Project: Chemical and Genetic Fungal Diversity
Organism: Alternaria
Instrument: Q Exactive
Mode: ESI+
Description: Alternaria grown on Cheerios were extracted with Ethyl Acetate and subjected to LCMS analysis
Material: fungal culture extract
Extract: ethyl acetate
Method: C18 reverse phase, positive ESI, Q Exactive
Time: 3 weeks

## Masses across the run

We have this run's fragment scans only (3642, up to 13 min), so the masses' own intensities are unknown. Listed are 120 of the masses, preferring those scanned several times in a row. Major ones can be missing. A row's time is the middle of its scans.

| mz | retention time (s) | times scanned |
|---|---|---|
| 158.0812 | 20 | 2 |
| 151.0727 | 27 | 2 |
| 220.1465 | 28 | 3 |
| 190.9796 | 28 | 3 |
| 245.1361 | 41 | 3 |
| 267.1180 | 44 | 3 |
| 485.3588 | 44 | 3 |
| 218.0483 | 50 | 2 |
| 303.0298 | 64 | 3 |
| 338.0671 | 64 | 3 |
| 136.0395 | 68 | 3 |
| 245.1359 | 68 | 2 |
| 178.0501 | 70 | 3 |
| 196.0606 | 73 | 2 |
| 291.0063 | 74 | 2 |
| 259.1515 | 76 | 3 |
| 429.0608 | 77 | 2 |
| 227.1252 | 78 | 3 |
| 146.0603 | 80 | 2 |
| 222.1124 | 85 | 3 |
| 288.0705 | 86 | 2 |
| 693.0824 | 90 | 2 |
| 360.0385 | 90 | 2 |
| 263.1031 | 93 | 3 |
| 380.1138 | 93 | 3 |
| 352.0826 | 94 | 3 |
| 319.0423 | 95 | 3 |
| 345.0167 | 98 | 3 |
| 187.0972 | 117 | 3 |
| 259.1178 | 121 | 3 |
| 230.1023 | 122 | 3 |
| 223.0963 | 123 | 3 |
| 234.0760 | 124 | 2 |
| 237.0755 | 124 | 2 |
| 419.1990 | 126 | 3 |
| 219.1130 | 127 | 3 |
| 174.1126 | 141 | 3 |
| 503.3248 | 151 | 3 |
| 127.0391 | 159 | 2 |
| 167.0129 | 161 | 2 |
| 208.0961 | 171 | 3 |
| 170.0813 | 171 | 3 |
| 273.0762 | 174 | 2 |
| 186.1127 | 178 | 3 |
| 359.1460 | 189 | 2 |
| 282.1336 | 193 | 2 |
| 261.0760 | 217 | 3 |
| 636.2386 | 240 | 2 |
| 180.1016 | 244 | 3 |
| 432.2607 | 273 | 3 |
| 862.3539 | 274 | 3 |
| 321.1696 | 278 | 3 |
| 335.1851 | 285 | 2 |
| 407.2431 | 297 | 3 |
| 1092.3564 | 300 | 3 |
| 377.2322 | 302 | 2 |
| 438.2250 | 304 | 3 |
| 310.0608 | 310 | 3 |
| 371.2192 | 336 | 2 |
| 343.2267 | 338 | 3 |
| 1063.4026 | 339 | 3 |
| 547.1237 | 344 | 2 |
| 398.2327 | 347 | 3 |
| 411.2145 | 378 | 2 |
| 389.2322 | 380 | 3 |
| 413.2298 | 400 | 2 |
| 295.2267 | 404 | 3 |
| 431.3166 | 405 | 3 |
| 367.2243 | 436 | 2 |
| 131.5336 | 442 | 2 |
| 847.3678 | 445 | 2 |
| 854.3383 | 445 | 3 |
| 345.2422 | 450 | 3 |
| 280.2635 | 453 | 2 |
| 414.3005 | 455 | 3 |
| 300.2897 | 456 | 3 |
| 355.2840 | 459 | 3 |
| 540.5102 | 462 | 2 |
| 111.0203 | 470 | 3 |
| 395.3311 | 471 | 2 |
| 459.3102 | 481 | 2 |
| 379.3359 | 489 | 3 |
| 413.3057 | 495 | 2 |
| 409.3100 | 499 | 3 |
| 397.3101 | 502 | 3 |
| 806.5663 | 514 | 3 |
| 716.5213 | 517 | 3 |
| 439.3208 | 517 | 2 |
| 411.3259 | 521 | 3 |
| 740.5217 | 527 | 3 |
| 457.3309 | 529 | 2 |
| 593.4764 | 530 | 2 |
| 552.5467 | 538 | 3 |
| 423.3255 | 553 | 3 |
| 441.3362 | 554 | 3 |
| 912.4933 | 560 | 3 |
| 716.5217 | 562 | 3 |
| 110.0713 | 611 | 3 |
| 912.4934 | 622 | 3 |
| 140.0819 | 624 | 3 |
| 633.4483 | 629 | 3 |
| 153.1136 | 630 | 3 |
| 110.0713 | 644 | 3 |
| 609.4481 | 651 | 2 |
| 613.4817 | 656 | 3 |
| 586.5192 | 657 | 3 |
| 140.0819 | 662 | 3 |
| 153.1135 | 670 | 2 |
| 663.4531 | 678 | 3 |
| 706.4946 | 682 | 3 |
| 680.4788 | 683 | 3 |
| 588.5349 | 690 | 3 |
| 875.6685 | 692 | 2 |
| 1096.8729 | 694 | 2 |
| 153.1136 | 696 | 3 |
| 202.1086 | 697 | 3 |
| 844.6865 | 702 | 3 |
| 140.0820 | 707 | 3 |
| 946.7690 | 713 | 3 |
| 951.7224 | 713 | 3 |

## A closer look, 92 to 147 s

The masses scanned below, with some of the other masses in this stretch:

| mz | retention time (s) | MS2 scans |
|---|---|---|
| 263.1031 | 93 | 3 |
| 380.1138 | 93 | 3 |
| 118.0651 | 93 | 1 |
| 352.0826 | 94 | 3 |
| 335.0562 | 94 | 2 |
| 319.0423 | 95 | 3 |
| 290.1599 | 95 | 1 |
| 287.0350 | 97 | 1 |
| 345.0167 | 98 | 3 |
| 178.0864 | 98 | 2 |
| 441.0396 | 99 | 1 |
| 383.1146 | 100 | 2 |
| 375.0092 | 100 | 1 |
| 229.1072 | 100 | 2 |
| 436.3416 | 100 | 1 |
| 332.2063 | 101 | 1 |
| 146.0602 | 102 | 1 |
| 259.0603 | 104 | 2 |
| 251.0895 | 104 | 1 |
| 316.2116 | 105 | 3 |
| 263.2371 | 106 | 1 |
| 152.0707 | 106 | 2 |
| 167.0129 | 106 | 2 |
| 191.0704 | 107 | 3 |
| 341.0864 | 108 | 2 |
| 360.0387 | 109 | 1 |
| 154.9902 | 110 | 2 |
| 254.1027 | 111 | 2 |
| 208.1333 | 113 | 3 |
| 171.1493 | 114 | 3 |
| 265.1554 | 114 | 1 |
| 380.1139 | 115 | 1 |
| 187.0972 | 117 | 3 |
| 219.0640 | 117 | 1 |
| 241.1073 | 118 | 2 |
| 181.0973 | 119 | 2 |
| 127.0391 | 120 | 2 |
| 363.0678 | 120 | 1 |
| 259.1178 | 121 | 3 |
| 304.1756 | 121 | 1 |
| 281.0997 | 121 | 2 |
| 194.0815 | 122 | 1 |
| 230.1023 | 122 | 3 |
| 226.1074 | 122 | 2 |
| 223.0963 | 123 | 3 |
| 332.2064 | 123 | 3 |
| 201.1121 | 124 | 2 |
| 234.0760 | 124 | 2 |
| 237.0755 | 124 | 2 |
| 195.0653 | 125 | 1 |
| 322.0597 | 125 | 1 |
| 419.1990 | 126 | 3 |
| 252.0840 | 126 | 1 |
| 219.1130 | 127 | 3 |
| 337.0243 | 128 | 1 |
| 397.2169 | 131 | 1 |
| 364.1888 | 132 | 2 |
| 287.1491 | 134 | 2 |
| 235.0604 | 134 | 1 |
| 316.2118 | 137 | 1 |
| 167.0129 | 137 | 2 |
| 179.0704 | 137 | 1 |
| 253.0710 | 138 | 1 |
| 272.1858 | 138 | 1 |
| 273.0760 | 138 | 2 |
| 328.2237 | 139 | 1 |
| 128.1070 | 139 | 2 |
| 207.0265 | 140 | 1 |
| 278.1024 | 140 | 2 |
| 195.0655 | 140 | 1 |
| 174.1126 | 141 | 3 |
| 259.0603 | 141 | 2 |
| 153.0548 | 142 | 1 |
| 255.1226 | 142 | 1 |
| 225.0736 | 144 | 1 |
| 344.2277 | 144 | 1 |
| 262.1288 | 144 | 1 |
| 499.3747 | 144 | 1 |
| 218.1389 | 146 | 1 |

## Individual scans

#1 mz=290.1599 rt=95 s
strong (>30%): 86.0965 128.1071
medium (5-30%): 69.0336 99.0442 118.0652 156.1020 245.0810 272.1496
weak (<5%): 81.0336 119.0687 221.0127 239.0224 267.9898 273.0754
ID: C13H24NO6+; most likely C13H23NO6 as [M+H]+. No structure assigned. Confidence 0.89.
Annotated peaks:
- m/z 272.1496 C13H22NO5+
- m/z 156.1020 C8H14NO2+
- m/z 128.1071 C7H14NO+
- m/z 118.0652 C8H8N+
- m/z 99.0442 C5H7O2+
- m/z 86.0965 C5H12N+
- m/z 81.0336 C5H5O+
- m/z 69.0336 C4H5O+

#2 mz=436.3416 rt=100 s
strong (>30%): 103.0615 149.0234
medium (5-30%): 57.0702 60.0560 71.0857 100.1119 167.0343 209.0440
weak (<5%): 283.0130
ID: Ion formula C26H46NO4+; adduct and structure open. A better scan would help confirm this. Confidence 0.93.
Annotated peaks:
- m/z 167.0343 C8H7O4+
- m/z 149.0234 C8H5O3+
- m/z 71.0857 C5H11+
- m/z 57.0702 C4H9+

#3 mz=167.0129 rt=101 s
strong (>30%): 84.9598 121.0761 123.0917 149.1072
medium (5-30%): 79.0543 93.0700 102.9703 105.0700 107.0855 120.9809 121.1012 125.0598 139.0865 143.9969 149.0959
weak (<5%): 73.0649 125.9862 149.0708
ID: Likely inorganic or metal-containing ion. A better scan would help confirm this. Confidence 0.78.

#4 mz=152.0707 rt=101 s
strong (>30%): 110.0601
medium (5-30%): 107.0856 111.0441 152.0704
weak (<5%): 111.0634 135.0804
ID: Tentatively Acetaminophen, CC(=O)Nc1ccc(O)cc1 (C8H9NO2, [M+H]+). Confidence 0.51.
Annotated peaks:
- m/z 152.0704 C8H10NO2+ (precursor)
- m/z 111.0441 C6H7O2+
- m/z 110.0601 C6H8NO+
Candidates for C8H9NO2 [M+H]+, with the chance of each:
- Acetaminophen, CC(=O)Nc1ccc(O)cc1: 0.51
- 3-Acetamidophenol, CC(=O)Nc1cccc(O)c1: 0.13
- N-(6-oxocyclohexa-1,4-dien-1-yl)acetamide, CC(=O)NC1=CCC=CC1=O: 0.03
- something else: 0.33

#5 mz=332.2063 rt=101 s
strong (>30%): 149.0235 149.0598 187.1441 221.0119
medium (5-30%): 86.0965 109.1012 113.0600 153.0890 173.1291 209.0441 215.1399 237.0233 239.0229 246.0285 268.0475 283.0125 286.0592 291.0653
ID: Tentative composition C16H30NO6+. A better scan would help confirm this. Some main peaks are unassigned, so the spectrum may be mixed.

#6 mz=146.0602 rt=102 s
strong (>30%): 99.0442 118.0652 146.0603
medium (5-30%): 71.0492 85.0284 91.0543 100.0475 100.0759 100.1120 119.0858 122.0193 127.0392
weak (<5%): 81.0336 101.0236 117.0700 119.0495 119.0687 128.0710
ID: Tentative composition C9H8NO+.

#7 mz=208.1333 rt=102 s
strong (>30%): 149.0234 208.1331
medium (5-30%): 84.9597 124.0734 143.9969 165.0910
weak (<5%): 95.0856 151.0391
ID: Ion formula C12H18NO2+; adduct and structure open. A better scan would help confirm this.

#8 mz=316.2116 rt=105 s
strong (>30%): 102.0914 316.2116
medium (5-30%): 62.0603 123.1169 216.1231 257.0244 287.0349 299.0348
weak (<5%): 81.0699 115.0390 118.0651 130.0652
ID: [M+H]+ of C16H29NO5; a weak lead is COC(=O)CCC(=O)OCCN1C(C)(C)CC(O)CC1(C)C or something close to it. Confidence 0.51.
Annotated peaks:
- m/z 316.2116 C16H30NO5+ (precursor)
- m/z 216.1231 C10H18NO4+
- m/z 130.0652 C9H8N+
- m/z 123.1169 C9H15+
- m/z 118.0651 C8H8N+
- m/z 115.0390 C5H7O3+
- m/z 102.0914 C5H12NO+
- m/z 81.0699 C6H9+
- m/z 62.0603 C2H8NO+
Candidates for C16H29NO5 [M+H]+, with the chance of each:
- COC(=O)CCC(=O)OCCN1C(C)(C)CC(O)CC1(C)C: 0.12
- C=C(CC(=O)OC)OOCCN1C(C)(C)CC(O)CC1(C)C: 0.03
- something else: 0.85

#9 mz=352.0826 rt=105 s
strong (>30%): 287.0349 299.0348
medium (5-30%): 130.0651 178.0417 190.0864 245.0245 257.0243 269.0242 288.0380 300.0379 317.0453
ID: Tentatively CC(=O)Nc1ccc(C(O)C(CO)NC(=O)C(Cl)Cl)cc1 (C13H16Cl2N2O4, [M+NH4]+). Confidence 0.67. Class: Benzene and substituted derivatives.
Annotated peaks:
- m/z 317.0453 C13H15Cl2N2O3+
- m/z 299.0348 C13H13Cl2N2O2+
- m/z 287.0349 C12H13Cl2N2O2+
- m/z 269.0242 C12H11Cl2N2O+
- m/z 257.0243 C11H11Cl2N2O+
- m/z 245.0245 C10H11Cl2N2O+
- m/z 190.0864 C11H12NO2+
- m/z 178.0417 C10H9ClN+
- m/z 130.0651 C9H8N+
Candidates for C13H16Cl2N2O4 [M+NH4]+, with the chance of each:
- CC(=O)Nc1ccc(C(O)C(CO)NC(=O)C(Cl)Cl)cc1: 0.67
- CC(=O)Nc1cccc(C(O)C(CO)NC(=O)C(Cl)Cl)c1 (in silico): 0.03
- something else: 0.30

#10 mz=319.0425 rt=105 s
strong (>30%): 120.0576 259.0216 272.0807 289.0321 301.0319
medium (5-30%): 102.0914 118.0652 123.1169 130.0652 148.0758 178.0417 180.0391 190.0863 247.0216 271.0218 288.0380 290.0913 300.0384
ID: Likely metal adduct ion. Confidence 0.62.

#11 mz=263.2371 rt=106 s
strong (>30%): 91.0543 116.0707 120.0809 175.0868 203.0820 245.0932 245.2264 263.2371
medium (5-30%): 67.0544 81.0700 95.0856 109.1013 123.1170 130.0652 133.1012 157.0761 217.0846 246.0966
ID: Neutral losses: H2O to 245.2264. Fragments with one fitting formula: 133.1012 C10H13+, 123.1170 C9H15+, 109.1013 C8H13+, 95.0856 C7H11+, 91.0543 C7H7+, 81.0700 C6H9+, 67.0544 C5H7+.

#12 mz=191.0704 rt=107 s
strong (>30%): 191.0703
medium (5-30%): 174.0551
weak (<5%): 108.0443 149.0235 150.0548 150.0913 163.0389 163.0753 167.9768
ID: Tentative composition C11H11O3+. A better scan would help confirm this.

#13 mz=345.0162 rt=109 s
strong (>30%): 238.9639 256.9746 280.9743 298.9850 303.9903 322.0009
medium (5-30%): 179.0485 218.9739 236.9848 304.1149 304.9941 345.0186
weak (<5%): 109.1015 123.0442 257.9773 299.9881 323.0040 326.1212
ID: Likely inorganic or metal-containing ion. Confidence 0.80.

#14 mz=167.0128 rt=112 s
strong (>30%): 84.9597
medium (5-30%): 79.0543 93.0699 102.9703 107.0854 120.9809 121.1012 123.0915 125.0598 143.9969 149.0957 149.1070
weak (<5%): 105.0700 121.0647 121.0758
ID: Probably not a sample metabolite as such: calcium adduct ion, CaC5H7N2O2+. A better scan would help confirm this. Confidence 0.87.

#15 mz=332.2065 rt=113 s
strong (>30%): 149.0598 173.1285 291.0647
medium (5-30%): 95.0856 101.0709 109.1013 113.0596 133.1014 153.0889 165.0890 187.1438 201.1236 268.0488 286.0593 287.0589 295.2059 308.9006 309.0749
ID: Tentative composition C16H30NO6+. A better scan would help confirm this.

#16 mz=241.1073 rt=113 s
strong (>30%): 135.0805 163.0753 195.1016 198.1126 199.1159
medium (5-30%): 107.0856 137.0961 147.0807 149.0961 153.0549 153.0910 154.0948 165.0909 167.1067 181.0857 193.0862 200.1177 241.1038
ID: C12H17O5+; most likely C12H16O5 as [M+H]+. No structure assigned. Confidence 0.89.
Annotated peaks:
- m/z 195.1016 C11H15O3+
- m/z 193.0862 C11H13O3+
- m/z 181.0857 C10H13O3+
- m/z 167.1067 C10H15O2+
- m/z 165.0909 C10H13O2+
- m/z 163.0753 C10H11O2+
- m/z 153.0910 C9H13O2+
- m/z 153.0549 C8H9O3+
- m/z 149.0961 C10H13O+
- m/z 147.0807 C10H11O+
- m/z 137.0961 C9H13O+
- m/z 135.0805 C9H11O+
- m/z 107.0856 C8H11+

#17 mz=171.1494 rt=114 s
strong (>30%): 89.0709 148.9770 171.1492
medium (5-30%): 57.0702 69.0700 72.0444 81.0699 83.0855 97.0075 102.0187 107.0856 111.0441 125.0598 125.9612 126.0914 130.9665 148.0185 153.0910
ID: [M+H]+ of C9H18N2O; a weak lead is 3-Cyclohexyl-1,1-dimethylurea, CN(C)C(=O)NC1CCCCC1 or something close to it. Confidence 0.55.
Annotated peaks:
- m/z 171.1492 C9H19N2O+ (precursor)
- m/z 126.0914 C7H12NO+
- m/z 107.0856 C8H11+
- m/z 89.0709 C3H9N2O+
- m/z 83.0855 C6H11+
- m/z 81.0699 C6H9+
- m/z 72.0444 C3H6NO+
- m/z 69.0700 C5H9+
- m/z 57.0702 C4H9+
Candidates for C9H18N2O [M+H]+, with the chance of each:
- 3-Cyclohexyl-1,1-dimethylurea, CN(C)C(=O)NC1CCCCC1: 0.47
- something else: 0.53

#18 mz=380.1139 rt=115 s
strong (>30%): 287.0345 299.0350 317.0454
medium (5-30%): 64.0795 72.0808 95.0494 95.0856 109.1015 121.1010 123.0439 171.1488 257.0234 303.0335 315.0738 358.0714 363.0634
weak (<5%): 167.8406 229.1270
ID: Candidate ion formulas, none certain: C21H18NO6+, score 0.16. Fragments with one fitting formula: 123.0439 C7H7O2+, 121.1010 C9H13+, 109.1015 C8H13+, 95.0856 C7H11+, 95.0494 C6H7O+, 72.0808 C4H10N+.

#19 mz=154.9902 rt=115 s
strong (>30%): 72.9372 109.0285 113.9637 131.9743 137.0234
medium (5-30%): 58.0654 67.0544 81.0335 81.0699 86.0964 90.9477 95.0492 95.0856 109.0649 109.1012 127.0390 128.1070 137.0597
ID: Probably not a sample metabolite as such: iron adduct ion, FeC4H7N2O+. Confidence 0.93.

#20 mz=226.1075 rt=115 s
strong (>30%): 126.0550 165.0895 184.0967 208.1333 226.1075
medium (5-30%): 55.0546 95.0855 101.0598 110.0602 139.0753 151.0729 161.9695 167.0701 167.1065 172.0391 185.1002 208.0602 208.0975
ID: C11H16NO4+; most likely C11H15NO4 as [M+H]+. No structure assigned. Confidence 0.83.
Annotated peaks:
- m/z 226.1075 C11H16NO4+ (precursor)
- m/z 208.0975 C11H14NO3+
- m/z 184.0967 C9H14NO3+
- m/z 167.1065 C10H15O2+
- m/z 167.0701 C9H11O3+
- m/z 139.0753 C8H11O2+
- m/z 126.0550 C6H8NO2+
- m/z 110.0602 C6H8NO+
- m/z 101.0598 C5H9O2+
- m/z 95.0855 C7H11+
- m/z 55.0546 C4H7+

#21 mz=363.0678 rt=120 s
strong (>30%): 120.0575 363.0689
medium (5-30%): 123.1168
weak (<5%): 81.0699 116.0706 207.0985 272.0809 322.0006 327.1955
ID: C15H16NaO9+; most likely C15H16O9 as [M+Na]+. No structure assigned. Another ion of the same compound would help confirm this. Confidence 0.70.
Annotated peaks:
- m/z 363.0689 C15H16NaO9+ (precursor)
- m/z 120.0575 C8H8O+•
- m/z 81.0699 C6H9+

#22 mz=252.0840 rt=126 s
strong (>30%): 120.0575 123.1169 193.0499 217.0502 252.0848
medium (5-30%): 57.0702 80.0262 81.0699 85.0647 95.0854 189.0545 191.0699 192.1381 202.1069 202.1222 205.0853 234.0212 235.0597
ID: Ion formula C10H15NNaO5+; adduct and structure open. Another ion of the same compound would help confirm this. Confidence 0.98.
Annotated peaks:
- m/z 252.0848 C10H15NNaO5+ (precursor)
- m/z 193.0499 C10H9O4+
- m/z 120.0575 C8H8O+•
- m/z 95.0854 C7H11+
- m/z 85.0647 C5H9O+
- m/z 81.0699 C6H9+
- m/z 80.0262 C5H4O+•
- m/z 57.0702 C4H9+

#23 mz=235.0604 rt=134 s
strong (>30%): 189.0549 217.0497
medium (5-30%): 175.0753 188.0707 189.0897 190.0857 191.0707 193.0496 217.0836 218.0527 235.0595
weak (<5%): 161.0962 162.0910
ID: C12H11O5+; most likely C12H10O5 as [M+H]+. No structure assigned. Confidence 0.91.
Annotated peaks:
- m/z 235.0595 C12H11O5+ (precursor)
- m/z 217.0497 C12H9O4+
- m/z 193.0496 C10H9O4+
- m/z 191.0707 C11H11O3+
- m/z 189.0549 C11H9O3+
Candidates for C12H10O5 [M+H]+, with the chance of each:
- Cc1cc(=O)c2c(CC(=O)O)cc(O)cc2o1: 0.12
- Anhydrobrazilic Acid, COc1ccc2c(=O)c(CC(=O)O)coc2c1: 0.08
- 6-acetyl-5,7-dihydroxy-2-methylchromen-4-one, CC(=O)c1c(O)cc2oc(C)cc(=O)c2c1O: 0.04
- something else: 0.76

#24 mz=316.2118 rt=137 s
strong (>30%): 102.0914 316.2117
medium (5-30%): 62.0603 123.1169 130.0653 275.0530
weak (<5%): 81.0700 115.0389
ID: C16H30NO5+; most likely C16H29NO5 as [M+H]+. No structure assigned. Confidence 0.90. Class: Fatty Acyls.
Annotated peaks:
- m/z 316.2117 C16H30NO5+ (precursor)
- m/z 130.0653 C9H8N+
- m/z 123.1169 C9H15+
- m/z 115.0389 C5H7O3+
- m/z 102.0914 C5H12NO+
- m/z 81.0700 C6H9+
- m/z 62.0603 C2H8NO+
Candidates for C16H29NO5 [M+H]+, with the chance of each:
- COC(=O)CCC(=O)OCCN1C(C)(C)CC(O)CC1(C)C: 0.11
- CC1(C)CC(OC(=O)CCCC(=O)O)CC(C)(C)N1CCO (in silico): 0.03
- COC(=O)CCC(=O)OC1CC(C)(C)N(CCO)C(C)(C)C1 (in silico): 0.03
- something else: 0.83

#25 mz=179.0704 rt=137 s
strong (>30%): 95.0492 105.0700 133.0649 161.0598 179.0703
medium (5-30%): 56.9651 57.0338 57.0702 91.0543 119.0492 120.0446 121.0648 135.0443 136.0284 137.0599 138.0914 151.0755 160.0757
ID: C10H11O3+; most likely C10H10O3 as [M+H]+. No structure assigned. Confidence 0.94.
Annotated peaks:
- m/z 179.0703 C10H11O3+ (precursor)
- m/z 161.0598 C10H9O2+
- m/z 151.0755 C9H11O2+
- m/z 137.0599 C8H9O2+
- m/z 135.0443 C8H7O2+
- m/z 133.0649 C9H9O+
- m/z 121.0648 C8H9O+
- m/z 119.0492 C8H7O+
- m/z 105.0700 C8H9+
- m/z 95.0492 C6H7O+
- m/z 91.0543 C7H7+
- m/z 57.0338 C3H5O+

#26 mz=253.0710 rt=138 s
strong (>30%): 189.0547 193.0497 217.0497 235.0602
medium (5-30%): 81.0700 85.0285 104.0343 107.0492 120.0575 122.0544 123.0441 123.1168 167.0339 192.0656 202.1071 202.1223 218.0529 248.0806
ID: C12H13O6+; most likely C12H12O6 as [M+H]+. No structure assigned. Confidence 0.98.
Annotated peaks:
- m/z 235.0602 C12H11O5+
- m/z 217.0497 C12H9O4+
- m/z 193.0497 C10H9O4+
- m/z 189.0547 C11H9O3+
- m/z 167.0339 C8H7O4+
- m/z 123.0441 C7H7O2+
- m/z 120.0575 C8H8O+•
- m/z 107.0492 C7H7O+
- m/z 85.0285 C4H5O2+
- m/z 81.0700 C6H9+
Candidates for C12H12O6 [M+H]+, with the chance of each:
- CC1(O)CC(=O)c2c(CC(=O)O)cc(O)cc2O1 (in silico): 0.12
- something else: 0.88

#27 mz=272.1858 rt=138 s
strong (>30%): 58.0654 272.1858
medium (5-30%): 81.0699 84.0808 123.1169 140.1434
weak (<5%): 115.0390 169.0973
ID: C14H26NO4+; most likely C14H25NO4 as [M+H]+. No structure assigned. Confidence 0.96. Class: Fatty Acyls.
Annotated peaks:
- m/z 272.1858 C14H26NO4+ (precursor)
- m/z 140.1434 C9H18N+
- m/z 123.1169 C9H15+
- m/z 115.0390 C5H7O3+
- m/z 84.0808 C5H10N+
- m/z 81.0699 C6H9+
- m/z 58.0654 C3H8N+
Candidates for C14H25NO4 [M+H]+, with the chance of each:
- COC(=O)CCC(=O)OC1CC(C)(C)NC(C)(C)C1: 0.25
- CC1(C)CC(OC(=O)CCCC(=O)O)CC(C)(C)N1: 0.23
- CC(CC(=O)OC1CC(C)(C)NC(C)(C)C1)C(=O)O: 0.04
- something else: 0.48

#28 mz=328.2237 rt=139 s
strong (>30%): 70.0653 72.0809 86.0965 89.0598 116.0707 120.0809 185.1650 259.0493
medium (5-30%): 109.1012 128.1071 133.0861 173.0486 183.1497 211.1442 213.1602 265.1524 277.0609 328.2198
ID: C16H30N3O4+; most likely C16H29N3O4 as [M+H]+. No structure assigned. Confidence 0.99.
Annotated peaks:
- m/z 328.2198 C16H30N3O4+ (precursor)
- m/z 213.1602 C11H21N2O2+
- m/z 211.1442 C11H19N2O2+
- m/z 185.1650 C10H21N2O+
- m/z 183.1497 C10H19N2O+
- m/z 128.1071 C7H14NO+
- m/z 120.0809 C8H10N+
- m/z 116.0707 C5H10NO2+
- m/z 109.1012 C8H13+
- m/z 86.0965 C5H12N+
- m/z 72.0809 C4H10N+
- m/z 70.0653 C4H8N+

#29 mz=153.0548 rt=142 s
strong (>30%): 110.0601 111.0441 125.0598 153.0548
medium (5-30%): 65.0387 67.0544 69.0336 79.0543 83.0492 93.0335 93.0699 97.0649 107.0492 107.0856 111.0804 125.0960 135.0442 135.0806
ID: Ion formula C8H9O3+; adduct and structure open. Confidence 1.00.
Annotated peaks:
- m/z 153.0548 C8H9O3+ (precursor)
- m/z 135.0442 C8H7O2+
- m/z 125.0598 C7H9O2+
- m/z 111.0441 C6H7O2+
- m/z 107.0492 C7H7O+
- m/z 97.0649 C6H9O+
- m/z 93.0335 C6H5O+
- m/z 83.0492 C5H7O+
- m/z 79.0543 C6H7+
- m/z 69.0336 C4H5O+
- m/z 67.0544 C5H7+
- m/z 65.0387 C5H5+

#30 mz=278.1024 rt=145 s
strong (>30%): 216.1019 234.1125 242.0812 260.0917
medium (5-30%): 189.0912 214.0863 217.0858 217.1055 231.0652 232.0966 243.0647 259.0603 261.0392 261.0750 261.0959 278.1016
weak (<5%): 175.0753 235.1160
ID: Ion formula C14H16NO5+; adduct and structure open. Confidence 0.99.
Annotated peaks:
- m/z 278.1016 C14H16NO5+ (precursor)
- m/z 261.0750 C14H13O5+
- m/z 260.0917 C14H14NO4+
- m/z 243.0647 C14H11O4+
- m/z 242.0812 C14H12NO3+
- m/z 234.1125 C13H16NO3+
- m/z 232.0966 C13H14NO3+
- m/z 231.0652 C13H11O4+
- m/z 217.0858 C13H13O3+
- m/z 216.1019 C13H14NO2+
- m/z 214.0863 C13H12NO2+
- m/z 189.0912 C12H13O2+
- m/z 175.0753 C11H11O2+

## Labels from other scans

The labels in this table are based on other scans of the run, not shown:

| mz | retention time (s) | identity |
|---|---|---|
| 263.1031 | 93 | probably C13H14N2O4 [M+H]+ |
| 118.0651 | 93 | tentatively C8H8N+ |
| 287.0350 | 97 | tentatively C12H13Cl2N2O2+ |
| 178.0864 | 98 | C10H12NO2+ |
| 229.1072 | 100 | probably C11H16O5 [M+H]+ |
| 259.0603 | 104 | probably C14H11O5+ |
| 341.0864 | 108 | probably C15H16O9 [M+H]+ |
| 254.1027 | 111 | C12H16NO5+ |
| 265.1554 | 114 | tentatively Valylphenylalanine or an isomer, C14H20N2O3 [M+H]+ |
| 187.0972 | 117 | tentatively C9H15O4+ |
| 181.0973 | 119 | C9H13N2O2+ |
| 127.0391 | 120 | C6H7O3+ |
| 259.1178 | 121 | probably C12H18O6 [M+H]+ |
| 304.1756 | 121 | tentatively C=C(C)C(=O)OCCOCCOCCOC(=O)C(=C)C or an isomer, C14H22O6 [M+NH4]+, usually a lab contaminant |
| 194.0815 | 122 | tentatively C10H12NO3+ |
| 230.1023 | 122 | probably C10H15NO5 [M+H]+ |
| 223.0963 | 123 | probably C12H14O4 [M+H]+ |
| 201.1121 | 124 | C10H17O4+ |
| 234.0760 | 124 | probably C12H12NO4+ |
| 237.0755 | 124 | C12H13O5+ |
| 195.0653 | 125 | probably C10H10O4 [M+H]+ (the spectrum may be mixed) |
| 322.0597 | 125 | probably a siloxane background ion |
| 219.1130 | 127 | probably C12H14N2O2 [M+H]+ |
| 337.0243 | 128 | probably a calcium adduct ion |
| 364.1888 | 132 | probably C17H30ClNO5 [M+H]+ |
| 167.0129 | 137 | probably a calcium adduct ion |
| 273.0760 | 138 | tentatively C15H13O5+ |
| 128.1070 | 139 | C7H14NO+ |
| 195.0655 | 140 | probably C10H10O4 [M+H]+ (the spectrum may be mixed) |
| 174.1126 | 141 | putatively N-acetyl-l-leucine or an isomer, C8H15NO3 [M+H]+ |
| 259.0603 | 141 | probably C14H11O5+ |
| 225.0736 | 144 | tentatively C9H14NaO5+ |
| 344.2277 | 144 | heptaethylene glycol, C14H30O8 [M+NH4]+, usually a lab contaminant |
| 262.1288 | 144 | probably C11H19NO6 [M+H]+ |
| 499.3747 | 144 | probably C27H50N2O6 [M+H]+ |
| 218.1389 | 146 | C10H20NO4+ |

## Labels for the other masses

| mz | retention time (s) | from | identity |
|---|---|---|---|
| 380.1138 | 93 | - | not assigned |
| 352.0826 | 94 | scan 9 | tentatively CC(=O)Nc1ccc(C(O)C(CO)NC(=O)C(Cl)Cl)cc1, C13H16Cl2N2O4 [M+NH4]+ |
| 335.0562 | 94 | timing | probably [M+H]+ of the molecule that gives 352.0826 (tentatively CC(=O)Nc1ccc(C(O)C(CO)NC(=O)C(Cl)Cl)cc1) |
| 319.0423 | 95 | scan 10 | probably a metal adduct ion |
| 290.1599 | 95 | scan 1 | probably C13H23NO6 [M+H]+ |
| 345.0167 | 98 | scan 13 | probably an inorganic or metal-containing ion |
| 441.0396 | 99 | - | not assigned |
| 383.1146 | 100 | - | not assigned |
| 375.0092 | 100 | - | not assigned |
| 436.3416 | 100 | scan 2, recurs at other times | probably C26H46NO4+ (perhaps background, or a peak's tail) |
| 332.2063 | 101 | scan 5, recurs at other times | tentatively C16H30NO6+ (the spectrum may be mixed) (perhaps background, or a peak's tail) |
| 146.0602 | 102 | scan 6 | tentatively C9H8NO+ |
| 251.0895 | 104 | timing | probably [M+Na]+ of the molecule that gives 229.1072 (C11H16O5) |
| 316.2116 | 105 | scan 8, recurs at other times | tentatively COC(=O)CCC(=O)OCCN1C(C)(C)CC(O)CC1(C)C or an isomer, C16H29NO5 [M+H]+, usually a lab contaminant (perhaps background, or a peak's tail) |
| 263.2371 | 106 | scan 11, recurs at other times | not assigned (perhaps background, or a peak's tail) |
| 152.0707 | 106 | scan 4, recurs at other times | tentatively Acetaminophen, C8H9NO2 [M+H]+ (perhaps background, or a peak's tail) |
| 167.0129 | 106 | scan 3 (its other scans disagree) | probably an inorganic or metal-containing ion |
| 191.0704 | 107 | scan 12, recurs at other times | tentatively C11H11O3+ (perhaps background, or a peak's tail) |
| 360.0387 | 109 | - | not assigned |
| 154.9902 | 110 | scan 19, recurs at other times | probably an iron adduct ion (perhaps background, or a peak's tail) |
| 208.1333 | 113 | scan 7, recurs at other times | probably C12H18NO2+ (perhaps background, or a peak's tail) |
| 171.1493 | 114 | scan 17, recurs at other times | tentatively 3-Cyclohexyl-1,1-dimethylurea or an isomer, C9H18N2O [M+H]+ (perhaps background, or a peak's tail) |
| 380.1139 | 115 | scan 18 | not assigned |
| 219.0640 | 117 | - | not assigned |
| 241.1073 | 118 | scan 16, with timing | probably [M+H-H2O]+ of the molecule that gives 259.1178 (C12H18O6) |
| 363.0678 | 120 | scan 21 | probably C15H16O9 [M+Na]+ |
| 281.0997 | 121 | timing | probably [M+Na]+ of the molecule that gives 259.1178 (C12H18O6) |
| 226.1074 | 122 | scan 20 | probably C11H15NO4 [M+H]+ |
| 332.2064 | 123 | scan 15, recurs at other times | tentatively C16H30NO6+ (perhaps background, or a peak's tail) |
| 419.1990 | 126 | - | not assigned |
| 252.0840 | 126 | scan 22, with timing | probably [M+Na]+ of the molecule that gives 230.1023 (C10H15NO5) |
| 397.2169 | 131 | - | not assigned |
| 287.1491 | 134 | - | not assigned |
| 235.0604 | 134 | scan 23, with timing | probably [M+H-H2O]+ of the molecule that gives 253.0710 (C12H12O6) |
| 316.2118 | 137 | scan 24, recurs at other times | probably C16H29NO5 [M+H]+ (perhaps background, or a peak's tail) |
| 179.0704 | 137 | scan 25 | probably C10H10O3 [M+H]+ |
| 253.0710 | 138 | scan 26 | probably C12H12O6 [M+H]+ |
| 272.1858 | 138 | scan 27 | probably C14H25NO4 [M+H]+ |
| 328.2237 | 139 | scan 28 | probably C16H29N3O4 [M+H]+ |
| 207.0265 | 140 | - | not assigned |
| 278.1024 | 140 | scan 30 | C14H16NO5+ |
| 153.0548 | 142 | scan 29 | C8H9O3+ |
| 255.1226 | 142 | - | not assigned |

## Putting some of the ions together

- At 94 s, 2 masses probably come from one molecule, tentatively CC(=O)Nc1ccc(C(O)C(CO)NC(=O)C(Cl)Cl)cc1 (C13H16Cl2N2O4): 352.0826 [M+NH4]+ and 335.0562 [M+H]+.
- At 100 s, 2 masses probably come from one molecule, C11H16O5: 229.1072 [M+H]+ and 251.0895 [M+Na]+.
- At 121 s, 3 masses probably come from one molecule, C12H18O6: 259.1178 [M+H]+, 281.0997 [M+Na]+ and 241.1073 [M+H-H2O]+.
- At 122 s, 2 masses probably come from one molecule, C10H15NO5: 230.1023 [M+H]+ and 252.0840 [M+Na]+.
- At 138 s, 2 masses probably come from one molecule, C12H12O6: 253.0710 [M+H]+ and 235.0604 [M+H-H2O]+.